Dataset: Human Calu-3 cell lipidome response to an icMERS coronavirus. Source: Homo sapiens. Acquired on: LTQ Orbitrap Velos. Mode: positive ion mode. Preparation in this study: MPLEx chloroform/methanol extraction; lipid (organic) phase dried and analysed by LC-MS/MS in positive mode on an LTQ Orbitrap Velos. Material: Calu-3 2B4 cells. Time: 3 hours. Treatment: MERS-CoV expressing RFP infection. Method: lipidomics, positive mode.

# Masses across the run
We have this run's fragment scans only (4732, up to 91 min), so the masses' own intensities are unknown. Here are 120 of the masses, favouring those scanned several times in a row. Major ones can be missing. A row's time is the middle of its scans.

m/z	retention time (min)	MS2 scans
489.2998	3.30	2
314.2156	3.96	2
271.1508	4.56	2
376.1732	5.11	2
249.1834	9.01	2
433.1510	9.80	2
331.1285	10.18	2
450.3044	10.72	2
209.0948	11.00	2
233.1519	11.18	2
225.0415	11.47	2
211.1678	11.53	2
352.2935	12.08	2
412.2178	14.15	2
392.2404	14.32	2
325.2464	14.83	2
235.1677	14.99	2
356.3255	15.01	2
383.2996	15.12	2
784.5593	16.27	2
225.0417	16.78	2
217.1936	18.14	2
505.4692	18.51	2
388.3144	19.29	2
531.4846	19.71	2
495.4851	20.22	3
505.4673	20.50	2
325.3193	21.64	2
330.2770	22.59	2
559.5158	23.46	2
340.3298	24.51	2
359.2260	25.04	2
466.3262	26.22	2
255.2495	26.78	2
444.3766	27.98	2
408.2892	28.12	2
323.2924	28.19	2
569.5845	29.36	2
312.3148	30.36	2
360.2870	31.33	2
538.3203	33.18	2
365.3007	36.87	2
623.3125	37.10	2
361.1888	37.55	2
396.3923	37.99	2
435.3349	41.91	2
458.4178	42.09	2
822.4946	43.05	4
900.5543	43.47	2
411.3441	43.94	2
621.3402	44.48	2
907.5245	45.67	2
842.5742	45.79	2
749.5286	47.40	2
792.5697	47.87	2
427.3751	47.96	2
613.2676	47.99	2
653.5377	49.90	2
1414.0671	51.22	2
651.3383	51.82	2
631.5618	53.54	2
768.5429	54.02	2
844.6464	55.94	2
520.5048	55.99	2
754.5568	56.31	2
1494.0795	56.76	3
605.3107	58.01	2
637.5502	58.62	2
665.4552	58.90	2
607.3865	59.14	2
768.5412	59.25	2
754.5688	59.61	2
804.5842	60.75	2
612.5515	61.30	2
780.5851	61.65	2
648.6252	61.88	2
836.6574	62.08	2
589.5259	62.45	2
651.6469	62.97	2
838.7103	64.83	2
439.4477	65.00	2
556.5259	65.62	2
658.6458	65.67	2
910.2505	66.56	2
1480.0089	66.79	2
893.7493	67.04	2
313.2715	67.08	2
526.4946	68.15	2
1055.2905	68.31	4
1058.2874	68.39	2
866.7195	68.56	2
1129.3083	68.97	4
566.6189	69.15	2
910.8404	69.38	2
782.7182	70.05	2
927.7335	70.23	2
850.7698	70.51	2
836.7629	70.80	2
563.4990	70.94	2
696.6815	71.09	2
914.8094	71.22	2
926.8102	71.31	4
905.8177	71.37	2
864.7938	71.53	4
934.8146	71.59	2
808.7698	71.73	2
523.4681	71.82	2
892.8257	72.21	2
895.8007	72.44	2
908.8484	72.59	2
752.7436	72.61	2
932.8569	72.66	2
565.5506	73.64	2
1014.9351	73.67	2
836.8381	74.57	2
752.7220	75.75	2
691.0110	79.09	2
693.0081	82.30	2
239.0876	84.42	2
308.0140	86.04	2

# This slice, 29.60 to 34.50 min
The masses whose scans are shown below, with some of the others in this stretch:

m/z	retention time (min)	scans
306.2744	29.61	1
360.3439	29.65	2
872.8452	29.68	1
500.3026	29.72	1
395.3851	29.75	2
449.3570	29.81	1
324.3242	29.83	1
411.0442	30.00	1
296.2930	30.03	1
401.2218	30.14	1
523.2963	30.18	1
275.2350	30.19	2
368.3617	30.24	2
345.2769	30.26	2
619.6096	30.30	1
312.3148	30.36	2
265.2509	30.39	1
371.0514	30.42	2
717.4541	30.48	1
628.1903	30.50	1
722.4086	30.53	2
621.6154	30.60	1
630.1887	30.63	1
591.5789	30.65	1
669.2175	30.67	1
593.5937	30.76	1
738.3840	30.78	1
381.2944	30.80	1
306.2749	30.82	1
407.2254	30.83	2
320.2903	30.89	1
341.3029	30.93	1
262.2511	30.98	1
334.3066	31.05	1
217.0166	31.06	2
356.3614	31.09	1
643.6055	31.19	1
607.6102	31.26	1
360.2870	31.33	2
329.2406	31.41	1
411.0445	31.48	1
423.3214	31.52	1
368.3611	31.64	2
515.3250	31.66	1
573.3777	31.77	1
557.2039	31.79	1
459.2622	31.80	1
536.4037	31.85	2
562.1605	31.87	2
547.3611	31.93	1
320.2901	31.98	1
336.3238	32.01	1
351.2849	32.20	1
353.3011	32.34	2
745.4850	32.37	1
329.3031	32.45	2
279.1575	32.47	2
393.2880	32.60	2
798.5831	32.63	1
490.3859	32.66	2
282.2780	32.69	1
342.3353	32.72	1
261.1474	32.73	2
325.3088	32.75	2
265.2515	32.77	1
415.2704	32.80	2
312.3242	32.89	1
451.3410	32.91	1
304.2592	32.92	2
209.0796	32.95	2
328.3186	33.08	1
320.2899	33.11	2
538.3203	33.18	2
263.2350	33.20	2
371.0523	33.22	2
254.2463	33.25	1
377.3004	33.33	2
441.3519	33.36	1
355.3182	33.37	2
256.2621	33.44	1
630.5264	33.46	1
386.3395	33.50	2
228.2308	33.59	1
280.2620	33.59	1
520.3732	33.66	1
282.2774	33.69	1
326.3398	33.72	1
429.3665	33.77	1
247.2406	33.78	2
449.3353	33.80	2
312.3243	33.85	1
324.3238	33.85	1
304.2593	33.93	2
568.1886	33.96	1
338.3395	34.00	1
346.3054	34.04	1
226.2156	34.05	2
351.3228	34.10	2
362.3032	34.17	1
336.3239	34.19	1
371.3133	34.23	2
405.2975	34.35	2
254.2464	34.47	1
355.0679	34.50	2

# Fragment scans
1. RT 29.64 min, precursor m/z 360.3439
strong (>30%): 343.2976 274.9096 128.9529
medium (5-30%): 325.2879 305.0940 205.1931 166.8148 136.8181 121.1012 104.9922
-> Tentative composition C21H46NO3+. This scan alone may not settle the call.

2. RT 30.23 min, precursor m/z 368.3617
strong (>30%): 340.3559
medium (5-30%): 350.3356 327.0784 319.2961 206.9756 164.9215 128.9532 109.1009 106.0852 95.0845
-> By mass alone: 109.1009 C8H13+.

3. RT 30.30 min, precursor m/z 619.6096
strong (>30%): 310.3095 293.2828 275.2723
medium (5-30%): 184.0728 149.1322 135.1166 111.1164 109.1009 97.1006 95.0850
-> The ion is C40H79N2O2+.
Peak formulas, by exact mass: 95.0850 C7H11+ | 97.1006 C7H13+ | 109.1009 C8H13+ | 111.1164 C8H15+ | 135.1166 C10H15+ | 149.1322 C11H17+ | 275.2723 C20H35+ | 293.2828 C20H37O+ | 310.3095 C20H40NO+

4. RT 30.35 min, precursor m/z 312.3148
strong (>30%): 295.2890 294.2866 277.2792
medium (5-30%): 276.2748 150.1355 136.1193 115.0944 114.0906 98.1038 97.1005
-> Precursor loses NH3 to 295.2890, H2O + NH3 to 277.2792. By mass alone: 97.1005 C7H13+.

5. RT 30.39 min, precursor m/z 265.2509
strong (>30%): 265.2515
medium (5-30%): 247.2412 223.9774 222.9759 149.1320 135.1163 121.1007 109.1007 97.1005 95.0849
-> The ion is C18H33O+.
Peak formulas, by exact mass: 95.0849 C7H11+ | 97.1005 C7H13+ | 109.1007 C8H13+ | 121.1007 C9H13+ | 135.1163 C10H15+ | 149.1320 C11H17+ | 247.2412 C18H31+ (H2O lost) | 265.2515 C18H33O+ precursor

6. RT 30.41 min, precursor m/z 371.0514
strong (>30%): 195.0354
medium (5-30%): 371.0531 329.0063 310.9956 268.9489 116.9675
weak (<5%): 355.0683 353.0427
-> Likely metal adduct ion. This scan alone may not settle the call.

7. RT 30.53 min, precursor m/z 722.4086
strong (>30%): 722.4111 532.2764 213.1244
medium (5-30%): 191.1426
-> Tentatively Antioxidant TH-1790, Cc1cc(C(C)(C)C)c(O)c(C)c1Cn1c(=O)n(Cc2c(C)cc(C(C)(C)C)c(O)c2C)c(=O)n(Cc2c(C)cc(C(C)(C)C)c(O)c2C)c1=O (C42H57N3O6, [M+Na]+).
Possible structures for C42H57N3O6 [M+Na]+ (probability): 57% Antioxidant TH-1790, Cc1cc(C(C)(C)C)c(O)c(C)c1Cn1c(=O)n(Cc2c(C)cc(C(C)(C)C)c(O)c2C)c(=O)n(Cc2c(C)cc(C(C)(C)C)c(O)c2C)c1=O | 4% CCc1cc(Cn2c(=O)n(Cc3cc(CC)c(O)c(C(C)(C)C)c3)c(=O)n(Cc3cc(CC)c(O)c(C(C)(C)C)c3)c2=O)cc(C(C)(C)C)c1O | 4% CC(C)c1cc(Cn2c(=O)n(Cc3cc(C(C)C)c(O)c(C(C)C)c3)c(=O)n(Cc3cc(C(C)C)c(O)c(C(C)C)c3)c2=O)cc(C(C)C)c1O | 35% not listed
Peak formulas, by exact mass: 191.1426 C13H19O+ | 213.1244 C13H18NaO+ | 532.2764 C29H39N3NaO5+ | 722.4111 C42H57N3NaO6+ precursor

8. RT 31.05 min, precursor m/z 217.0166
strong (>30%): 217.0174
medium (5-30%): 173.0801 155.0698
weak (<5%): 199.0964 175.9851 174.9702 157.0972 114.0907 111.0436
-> By mass alone: 111.0436 C6H7O2+.

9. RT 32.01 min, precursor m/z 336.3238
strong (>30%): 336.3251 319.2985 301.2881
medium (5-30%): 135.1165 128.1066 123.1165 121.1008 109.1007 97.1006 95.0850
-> The ion is C22H42NO+.
Peak formulas, by exact mass: 95.0850 C7H11+ | 97.1006 C7H13+ | 109.1007 C8H13+ | 121.1008 C9H13+ | 123.1165 C9H15+ | 128.1066 C7H14NO+ | 135.1165 C10H15+ | 301.2881 C22H37+ (H2O + NH3 lost) | 319.2985 C22H39O+ (NH3 lost) | 336.3251 C22H42NO+ precursor

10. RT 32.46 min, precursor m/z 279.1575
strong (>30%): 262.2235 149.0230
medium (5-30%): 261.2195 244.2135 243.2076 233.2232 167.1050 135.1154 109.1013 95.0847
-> Likely formula C16H22O4 ([M+H]+, ion C16H23O4+). This scan alone may not settle the call.
Possible structures for C16H22O4 [M+H]+ (probability): 27% Dibutyl phthalate, CCCCOC(=O)c1ccccc1C(=O)OCCCC | 3% Diisobutyl phthalate, CC(C)COC(=O)c1ccccc1C(=O)OCC(C)C | 70% not listed
Peak formulas, by exact mass: 95.0847 C7H11+ | 109.1013 C8H13+ | 149.0230 C8H5O3+

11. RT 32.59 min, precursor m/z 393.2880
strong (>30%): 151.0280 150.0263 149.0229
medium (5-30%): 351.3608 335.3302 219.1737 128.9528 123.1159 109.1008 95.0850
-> By mass alone: 123.1159 C9H15+, 109.1008 C8H13+, 95.0850 C7H11+.

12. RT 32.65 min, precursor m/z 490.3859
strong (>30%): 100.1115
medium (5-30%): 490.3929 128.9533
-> Tentative composition C30H52NO4+. This scan alone may not settle the call.
Peak formulas, by exact mass: 100.1115 C6H14N+ | 490.3929 C30H52NO4+ precursor

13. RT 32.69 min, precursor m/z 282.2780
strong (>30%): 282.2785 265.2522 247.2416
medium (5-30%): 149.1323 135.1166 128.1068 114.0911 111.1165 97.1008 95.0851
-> [M+H]+ of FA 18:1 amide, C18H35NO; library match, given at the level the spectrum supports. Double-bond position and branching are not determined.
Peak formulas, by exact mass: 95.0851 C7H11+ | 97.1008 C7H13+ | 111.1165 C8H15+ | 114.0911 C6H12NO+ | 128.1068 C7H14NO+ | 135.1166 C10H15+ | 149.1323 C11H17+ | 247.2416 C18H31+ (H2O + NH3 lost) | 265.2522 C18H33O+ (NH3 lost) | 282.2785 C18H36NO+ precursor

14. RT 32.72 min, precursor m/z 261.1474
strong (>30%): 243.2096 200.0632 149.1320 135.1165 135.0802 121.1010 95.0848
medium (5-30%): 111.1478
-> Tentative composition C16H21O3+.
Peak formulas, by exact mass: 95.0848 C7H11+ | 121.1010 C9H13+ | 135.0802 C9H11O+ | 135.1165 C10H15+ | 149.1320 C11H17+

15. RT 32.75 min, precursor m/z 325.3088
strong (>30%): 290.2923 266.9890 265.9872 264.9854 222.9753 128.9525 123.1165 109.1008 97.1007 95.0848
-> Tentative composition C21H41O2+.

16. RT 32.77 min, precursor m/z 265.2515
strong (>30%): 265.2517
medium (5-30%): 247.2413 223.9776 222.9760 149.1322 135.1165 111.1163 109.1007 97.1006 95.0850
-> The ion is C18H33O+.
Peak formulas, by exact mass: 95.0850 C7H11+ | 97.1006 C7H13+ | 109.1007 C8H13+ | 111.1163 C8H15+ | 135.1165 C10H15+ | 149.1322 C11H17+ | 247.2413 C18H31+ (H2O lost) | 265.2517 C18H33O+ precursor

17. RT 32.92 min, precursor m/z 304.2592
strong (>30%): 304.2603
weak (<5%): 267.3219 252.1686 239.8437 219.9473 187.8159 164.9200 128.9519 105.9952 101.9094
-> Tentative composition C18H35NNaO+. This ion alone may not settle the call.

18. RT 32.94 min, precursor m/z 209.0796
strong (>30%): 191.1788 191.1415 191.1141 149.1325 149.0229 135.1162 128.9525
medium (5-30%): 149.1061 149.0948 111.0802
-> Tentative composition C11H13O4+.

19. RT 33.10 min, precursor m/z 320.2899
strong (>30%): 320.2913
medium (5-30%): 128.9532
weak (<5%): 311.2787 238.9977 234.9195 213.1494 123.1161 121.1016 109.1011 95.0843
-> Tentative composition C19H39NNaO+. This ion alone may not settle the call.

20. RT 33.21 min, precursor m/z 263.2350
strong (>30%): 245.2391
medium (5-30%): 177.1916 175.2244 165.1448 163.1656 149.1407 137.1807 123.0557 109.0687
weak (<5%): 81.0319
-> The ion is C18H31O+. This scan alone may not settle the call. Much of the strong signal is not assigned to this ion.

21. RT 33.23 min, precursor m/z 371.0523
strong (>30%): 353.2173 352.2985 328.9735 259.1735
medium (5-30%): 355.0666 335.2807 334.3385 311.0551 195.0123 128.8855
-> Likely metal adduct ion. This scan alone may not settle the call.

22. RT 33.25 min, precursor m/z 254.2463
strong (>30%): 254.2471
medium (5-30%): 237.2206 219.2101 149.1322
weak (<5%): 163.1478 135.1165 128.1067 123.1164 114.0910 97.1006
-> Likely formula C16H31NO ([M+H]+, ion C16H32NO+).
Peak formulas, by exact mass: 97.1006 C7H13+ | 114.0910 C6H12NO+ | 123.1164 C9H15+ | 128.1067 C7H14NO+ | 135.1165 C10H15+ | 219.2101 C16H27+ (H2O + NH3 lost) | 237.2206 C16H29O+ (NH3 lost) | 254.2471 C16H32NO+ precursor

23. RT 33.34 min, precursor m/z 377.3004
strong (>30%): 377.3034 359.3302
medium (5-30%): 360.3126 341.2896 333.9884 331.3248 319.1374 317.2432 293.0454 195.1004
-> Tentative composition C20H37N6O+. This scan alone may not settle the call.

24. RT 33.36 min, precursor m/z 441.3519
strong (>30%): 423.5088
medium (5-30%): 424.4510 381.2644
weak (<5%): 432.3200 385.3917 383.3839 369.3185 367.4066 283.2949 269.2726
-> Tentative composition C24H50NaO5+. This ion alone may not settle the call.

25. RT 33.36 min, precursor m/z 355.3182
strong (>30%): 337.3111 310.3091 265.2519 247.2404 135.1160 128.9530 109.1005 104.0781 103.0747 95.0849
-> The ion is C22H43O3+.
Peak formulas, by exact mass: 95.0849 C7H11+ | 103.0747 C5H11O2+ | 109.1005 C8H13+ | 135.1160 C10H15+ | 265.2519 C18H33O+ (C4H10O2 lost)

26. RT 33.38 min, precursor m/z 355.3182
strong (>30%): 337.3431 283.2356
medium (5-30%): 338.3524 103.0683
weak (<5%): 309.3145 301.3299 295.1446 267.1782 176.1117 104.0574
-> The ion is C22H43O3+. This scan alone may not settle the call. Much of the strong signal is not assigned to this ion.

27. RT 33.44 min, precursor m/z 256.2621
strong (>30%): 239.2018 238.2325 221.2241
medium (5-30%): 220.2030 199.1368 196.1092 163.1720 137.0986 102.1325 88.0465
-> Tentative composition C16H34NO+. This scan alone may not settle the call. Much of the strong signal is not assigned to this ion.

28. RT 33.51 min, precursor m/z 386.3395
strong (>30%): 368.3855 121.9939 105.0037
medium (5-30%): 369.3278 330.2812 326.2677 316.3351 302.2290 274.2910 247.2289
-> The ion is C26H44NO+. This scan alone may not settle the call.

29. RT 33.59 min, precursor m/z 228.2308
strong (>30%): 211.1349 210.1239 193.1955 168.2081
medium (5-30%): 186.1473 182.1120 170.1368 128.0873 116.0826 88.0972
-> Tentative composition C14H30NO+. This scan alone may not settle the call. Much of the strong signal is not assigned to this ion.

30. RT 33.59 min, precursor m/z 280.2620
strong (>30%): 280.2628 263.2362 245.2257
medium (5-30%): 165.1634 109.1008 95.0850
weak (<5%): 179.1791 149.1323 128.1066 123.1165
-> The ion is C18H34NO+.
Peak formulas, by exact mass: 95.0850 C7H11+ | 109.1008 C8H13+ | 123.1165 C9H15+ | 128.1066 C7H14NO+ | 149.1323 C11H17+ | 165.1634 C12H21+ | 179.1791 C13H23+ | 245.2257 C18H29+ (H2O + NH3 lost) | 263.2362 C18H31O+ (NH3 lost) | 280.2628 C18H34NO+ precursor

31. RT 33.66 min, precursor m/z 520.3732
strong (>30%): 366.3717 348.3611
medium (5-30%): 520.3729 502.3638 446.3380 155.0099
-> Likely the lipid LPC O-19:2 (C27H54NO6P, [M+H]+).
Peak formulas, by exact mass: 155.0099 C3H8O5P+ | 348.3611 C24H46N+ | 366.3717 C24H48NO+ | 446.3380 C24H49NO4P+ (C3H6O2 lost) | 502.3638 C27H53NO5P+ (H2O lost) | 520.3729 C27H55NO6P+ precursor

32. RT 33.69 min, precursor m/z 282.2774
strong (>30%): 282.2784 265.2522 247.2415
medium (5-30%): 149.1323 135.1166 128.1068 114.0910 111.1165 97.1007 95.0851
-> Lipid FA 18:1 amide (C18H35NO, [M+H]+), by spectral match. The chain is known only by its carbons and double bonds.
Peak formulas, by exact mass: 95.0851 C7H11+ | 97.1007 C7H13+ | 111.1165 C8H15+ | 114.0910 C6H12NO+ | 128.1068 C7H14NO+ | 135.1166 C10H15+ | 149.1323 C11H17+ | 247.2415 C18H31+ (H2O + NH3 lost) | 265.2522 C18H33O+ (NH3 lost) | 282.2784 C18H36NO+ precursor

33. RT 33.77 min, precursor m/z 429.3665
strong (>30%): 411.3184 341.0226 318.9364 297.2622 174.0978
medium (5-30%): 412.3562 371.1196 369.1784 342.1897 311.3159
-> Likely siloxane background ion. This scan alone may not settle the call.

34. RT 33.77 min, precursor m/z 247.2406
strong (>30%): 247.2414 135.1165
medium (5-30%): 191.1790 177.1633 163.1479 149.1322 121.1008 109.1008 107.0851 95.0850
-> The ion is C18H31+.
Peak formulas, by exact mass: 95.0850 C7H11+ | 107.0851 C8H11+ | 109.1008 C8H13+ | 121.1008 C9H13+ | 135.1165 C10H15+ | 149.1322 C11H17+ (C7H14 lost) | 163.1479 C12H19+ (C6H12 lost) | 177.1633 C13H21+ (C5H10 lost) | 191.1790 C14H23+ (C4H8 lost) | 247.2414 C18H31+ precursor

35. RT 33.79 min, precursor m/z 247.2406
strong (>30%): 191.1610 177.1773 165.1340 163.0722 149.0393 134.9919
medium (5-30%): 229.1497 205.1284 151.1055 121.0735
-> The ion is C18H31+. This scan alone may not settle the call. Much of the strong signal is not assigned to this ion.

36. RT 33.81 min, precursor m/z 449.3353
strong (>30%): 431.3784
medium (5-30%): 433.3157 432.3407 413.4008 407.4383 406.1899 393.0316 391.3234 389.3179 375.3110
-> Tentative composition C26H45N2O4+. This scan alone may not settle the call.

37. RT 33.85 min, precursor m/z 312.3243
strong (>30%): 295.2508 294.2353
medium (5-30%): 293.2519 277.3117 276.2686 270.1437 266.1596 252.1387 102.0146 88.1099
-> The ion is C20H42NO+. This scan alone may not settle the call.

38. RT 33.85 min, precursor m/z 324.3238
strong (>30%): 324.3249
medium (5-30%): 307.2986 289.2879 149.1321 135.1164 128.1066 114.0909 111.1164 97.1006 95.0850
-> Likely formula C21H41NO ([M+H]+, ion C21H42NO+).
Peak formulas, by exact mass: 95.0850 C7H11+ | 97.1006 C7H13+ | 111.1164 C8H15+ | 114.0909 C6H12NO+ | 128.1066 C7H14NO+ | 135.1164 C10H15+ | 149.1321 C11H17+ | 289.2879 C21H37+ (H2O + NH3 lost) | 307.2986 C21H39O+ (NH3 lost) | 324.3249 C21H42NO+ precursor

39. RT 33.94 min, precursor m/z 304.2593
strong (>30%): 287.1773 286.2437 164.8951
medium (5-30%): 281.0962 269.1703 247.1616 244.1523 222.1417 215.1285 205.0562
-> The ion is C18H35NNaO+. This ion alone may not settle the call. Much of the strong signal is not assigned to this ion.

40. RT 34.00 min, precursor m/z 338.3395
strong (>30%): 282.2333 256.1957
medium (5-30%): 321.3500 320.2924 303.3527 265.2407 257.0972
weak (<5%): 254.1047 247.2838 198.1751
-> The ion is C22H44NO+. This scan alone may not settle the call. Much of the strong signal is not assigned to this ion.

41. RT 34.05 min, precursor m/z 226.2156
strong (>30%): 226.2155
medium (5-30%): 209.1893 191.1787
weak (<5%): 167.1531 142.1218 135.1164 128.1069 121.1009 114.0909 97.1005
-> The ion is C14H28NO+. Class: Fatty Acyls.
Peak formulas, by exact mass: 97.1005 C7H13+ | 114.0909 C6H12NO+ | 121.1009 C9H13+ | 128.1069 C7H14NO+ (C7H14 lost) | 142.1218 C8H16NO+ (C6H12 lost) | 191.1787 C14H23+ (H2O + NH3 lost) | 209.1893 C14H25O+ (NH3 lost) | 226.2155 C14H28NO+ precursor

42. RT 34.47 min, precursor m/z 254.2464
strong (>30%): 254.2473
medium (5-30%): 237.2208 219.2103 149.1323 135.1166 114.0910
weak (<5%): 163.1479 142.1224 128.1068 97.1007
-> Likely formula C16H31NO ([M+H]+, ion C16H32NO+).
Peak formulas, by exact mass: 97.1007 C7H13+ | 114.0910 C6H12NO+ | 128.1068 C7H14NO+ | 135.1166 C10H15+ | 142.1224 C8H16NO+ | 219.2103 C16H27+ (H2O + NH3 lost) | 237.2208 C16H29O+ (NH3 lost) | 254.2473 C16H32NO+ precursor

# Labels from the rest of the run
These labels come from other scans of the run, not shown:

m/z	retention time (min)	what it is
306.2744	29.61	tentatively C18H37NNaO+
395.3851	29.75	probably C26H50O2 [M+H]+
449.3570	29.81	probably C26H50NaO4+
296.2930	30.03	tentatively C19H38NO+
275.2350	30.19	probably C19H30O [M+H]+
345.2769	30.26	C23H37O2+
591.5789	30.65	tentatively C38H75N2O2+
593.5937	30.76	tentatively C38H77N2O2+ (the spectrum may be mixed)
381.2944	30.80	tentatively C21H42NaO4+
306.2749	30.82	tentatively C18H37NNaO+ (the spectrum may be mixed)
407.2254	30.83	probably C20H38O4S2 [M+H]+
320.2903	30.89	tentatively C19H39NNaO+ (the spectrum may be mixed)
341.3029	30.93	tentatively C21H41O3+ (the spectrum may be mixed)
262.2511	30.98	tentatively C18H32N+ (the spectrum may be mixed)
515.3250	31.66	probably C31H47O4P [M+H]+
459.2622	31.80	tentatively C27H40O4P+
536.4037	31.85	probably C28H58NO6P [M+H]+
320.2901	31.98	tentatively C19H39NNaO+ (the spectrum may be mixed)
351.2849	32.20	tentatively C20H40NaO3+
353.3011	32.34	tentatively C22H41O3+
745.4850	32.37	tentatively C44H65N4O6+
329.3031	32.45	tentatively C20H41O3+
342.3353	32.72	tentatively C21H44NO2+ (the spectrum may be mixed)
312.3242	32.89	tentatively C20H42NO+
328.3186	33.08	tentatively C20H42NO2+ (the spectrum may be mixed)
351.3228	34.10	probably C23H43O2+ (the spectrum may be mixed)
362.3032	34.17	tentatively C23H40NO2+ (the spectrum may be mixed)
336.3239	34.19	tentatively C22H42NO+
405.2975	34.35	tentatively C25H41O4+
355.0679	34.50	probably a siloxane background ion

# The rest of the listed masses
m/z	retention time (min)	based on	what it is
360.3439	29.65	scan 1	tentatively C21H46NO3+
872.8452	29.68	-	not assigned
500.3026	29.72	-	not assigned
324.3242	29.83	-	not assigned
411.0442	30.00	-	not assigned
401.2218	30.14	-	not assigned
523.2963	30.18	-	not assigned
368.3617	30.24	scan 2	not assigned
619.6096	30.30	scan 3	C40H79N2O2+
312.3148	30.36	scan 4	not assigned
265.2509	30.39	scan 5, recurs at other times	C18H33O+ (perhaps background, or a peak's tail)
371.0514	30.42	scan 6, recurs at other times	probably a metal adduct ion (perhaps background, or a peak's tail)
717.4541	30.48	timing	probably [M+NH4]+ of the molecule that gives 722.4086 (tentatively Antioxidant TH-1790), usually a lab contaminant
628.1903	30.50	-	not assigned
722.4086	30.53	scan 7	tentatively Antioxidant TH-1790, C42H57N3O6 [M+Na]+, usually a lab contaminant
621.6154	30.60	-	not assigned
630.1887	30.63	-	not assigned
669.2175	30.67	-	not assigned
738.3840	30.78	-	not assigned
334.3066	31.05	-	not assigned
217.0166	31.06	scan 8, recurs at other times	not assigned (perhaps background, or a peak's tail)
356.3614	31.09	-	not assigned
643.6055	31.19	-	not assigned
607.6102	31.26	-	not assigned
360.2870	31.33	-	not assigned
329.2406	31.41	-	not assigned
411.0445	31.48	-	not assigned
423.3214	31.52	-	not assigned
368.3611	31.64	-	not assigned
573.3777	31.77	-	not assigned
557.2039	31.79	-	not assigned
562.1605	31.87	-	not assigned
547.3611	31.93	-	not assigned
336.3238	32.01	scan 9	C22H42NO+
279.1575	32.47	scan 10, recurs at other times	probably C16H22O4 [M+H]+ (perhaps background, or a peak's tail)
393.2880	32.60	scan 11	not assigned
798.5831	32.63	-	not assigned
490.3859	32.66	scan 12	tentatively C30H52NO4+
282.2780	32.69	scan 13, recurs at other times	putatively FA 18:1 amide, C18H35NO [M+H]+, usually a lab contaminant (perhaps background, or a peak's tail)
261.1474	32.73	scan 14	tentatively C16H21O3+
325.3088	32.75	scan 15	tentatively C21H41O2+
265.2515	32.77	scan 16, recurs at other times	C18H33O+ (perhaps background, or a peak's tail)
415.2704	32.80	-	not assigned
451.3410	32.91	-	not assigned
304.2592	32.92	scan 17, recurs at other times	tentatively C18H35NNaO+ (perhaps background, or a peak's tail)
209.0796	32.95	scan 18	tentatively C11H13O4+
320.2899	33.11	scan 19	tentatively C19H39NNaO+
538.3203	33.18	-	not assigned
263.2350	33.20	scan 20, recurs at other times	probably C18H31O+ (the spectrum may be mixed) (perhaps background, or a peak's tail)
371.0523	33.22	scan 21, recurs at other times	probably a metal adduct ion (perhaps background, or a peak's tail)
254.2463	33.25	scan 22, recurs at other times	probably C16H31NO [M+H]+ (perhaps background, or a peak's tail)
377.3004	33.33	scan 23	tentatively C20H37N6O+
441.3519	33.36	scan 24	tentatively C24H50NaO5+
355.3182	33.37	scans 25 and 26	C22H43O3+
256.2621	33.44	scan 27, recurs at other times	tentatively C16H34NO+ (the spectrum may be mixed) (perhaps background, or a peak's tail)
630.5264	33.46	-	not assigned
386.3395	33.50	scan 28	probably C26H44NO+
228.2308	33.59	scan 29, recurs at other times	tentatively C14H30NO+ (the spectrum may be mixed) (perhaps background, or a peak's tail)
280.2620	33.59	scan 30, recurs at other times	C18H34NO+ (perhaps background, or a peak's tail)
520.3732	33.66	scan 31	likely LPC O-19:2, C27H54NO6P [M+H]+
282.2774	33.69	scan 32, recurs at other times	putatively FA 18:1 amide, C18H35NO [M+H]+, usually a lab contaminant (perhaps background, or a peak's tail)
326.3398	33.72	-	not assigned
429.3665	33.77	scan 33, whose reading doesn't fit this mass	not assigned
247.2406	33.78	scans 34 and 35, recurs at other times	C18H31+ (perhaps background, or a peak's tail)
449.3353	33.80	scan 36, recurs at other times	tentatively C26H45N2O4+ (perhaps background, or a peak's tail)
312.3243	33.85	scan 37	probably C20H42NO+
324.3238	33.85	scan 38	probably C21H41NO [M+H]+
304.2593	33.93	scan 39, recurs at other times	probably C18H35NNaO+ (the spectrum may be mixed) (perhaps background, or a peak's tail)
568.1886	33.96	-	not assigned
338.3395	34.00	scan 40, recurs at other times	probably C22H44NO+ (the spectrum may be mixed) (perhaps background, or a peak's tail)
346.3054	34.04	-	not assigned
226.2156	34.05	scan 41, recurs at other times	C14H28NO+ (perhaps background, or a peak's tail)
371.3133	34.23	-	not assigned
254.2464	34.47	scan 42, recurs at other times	probably C16H31NO [M+H]+ (perhaps background, or a peak's tail)

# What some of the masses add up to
- At 30.53 min, 2 masses probably come from one molecule, tentatively Antioxidant TH-1790 (C42H57N3O6), usually a lab contaminant: 722.4086 [M+Na]+ and 717.4541 [M+NH4]+.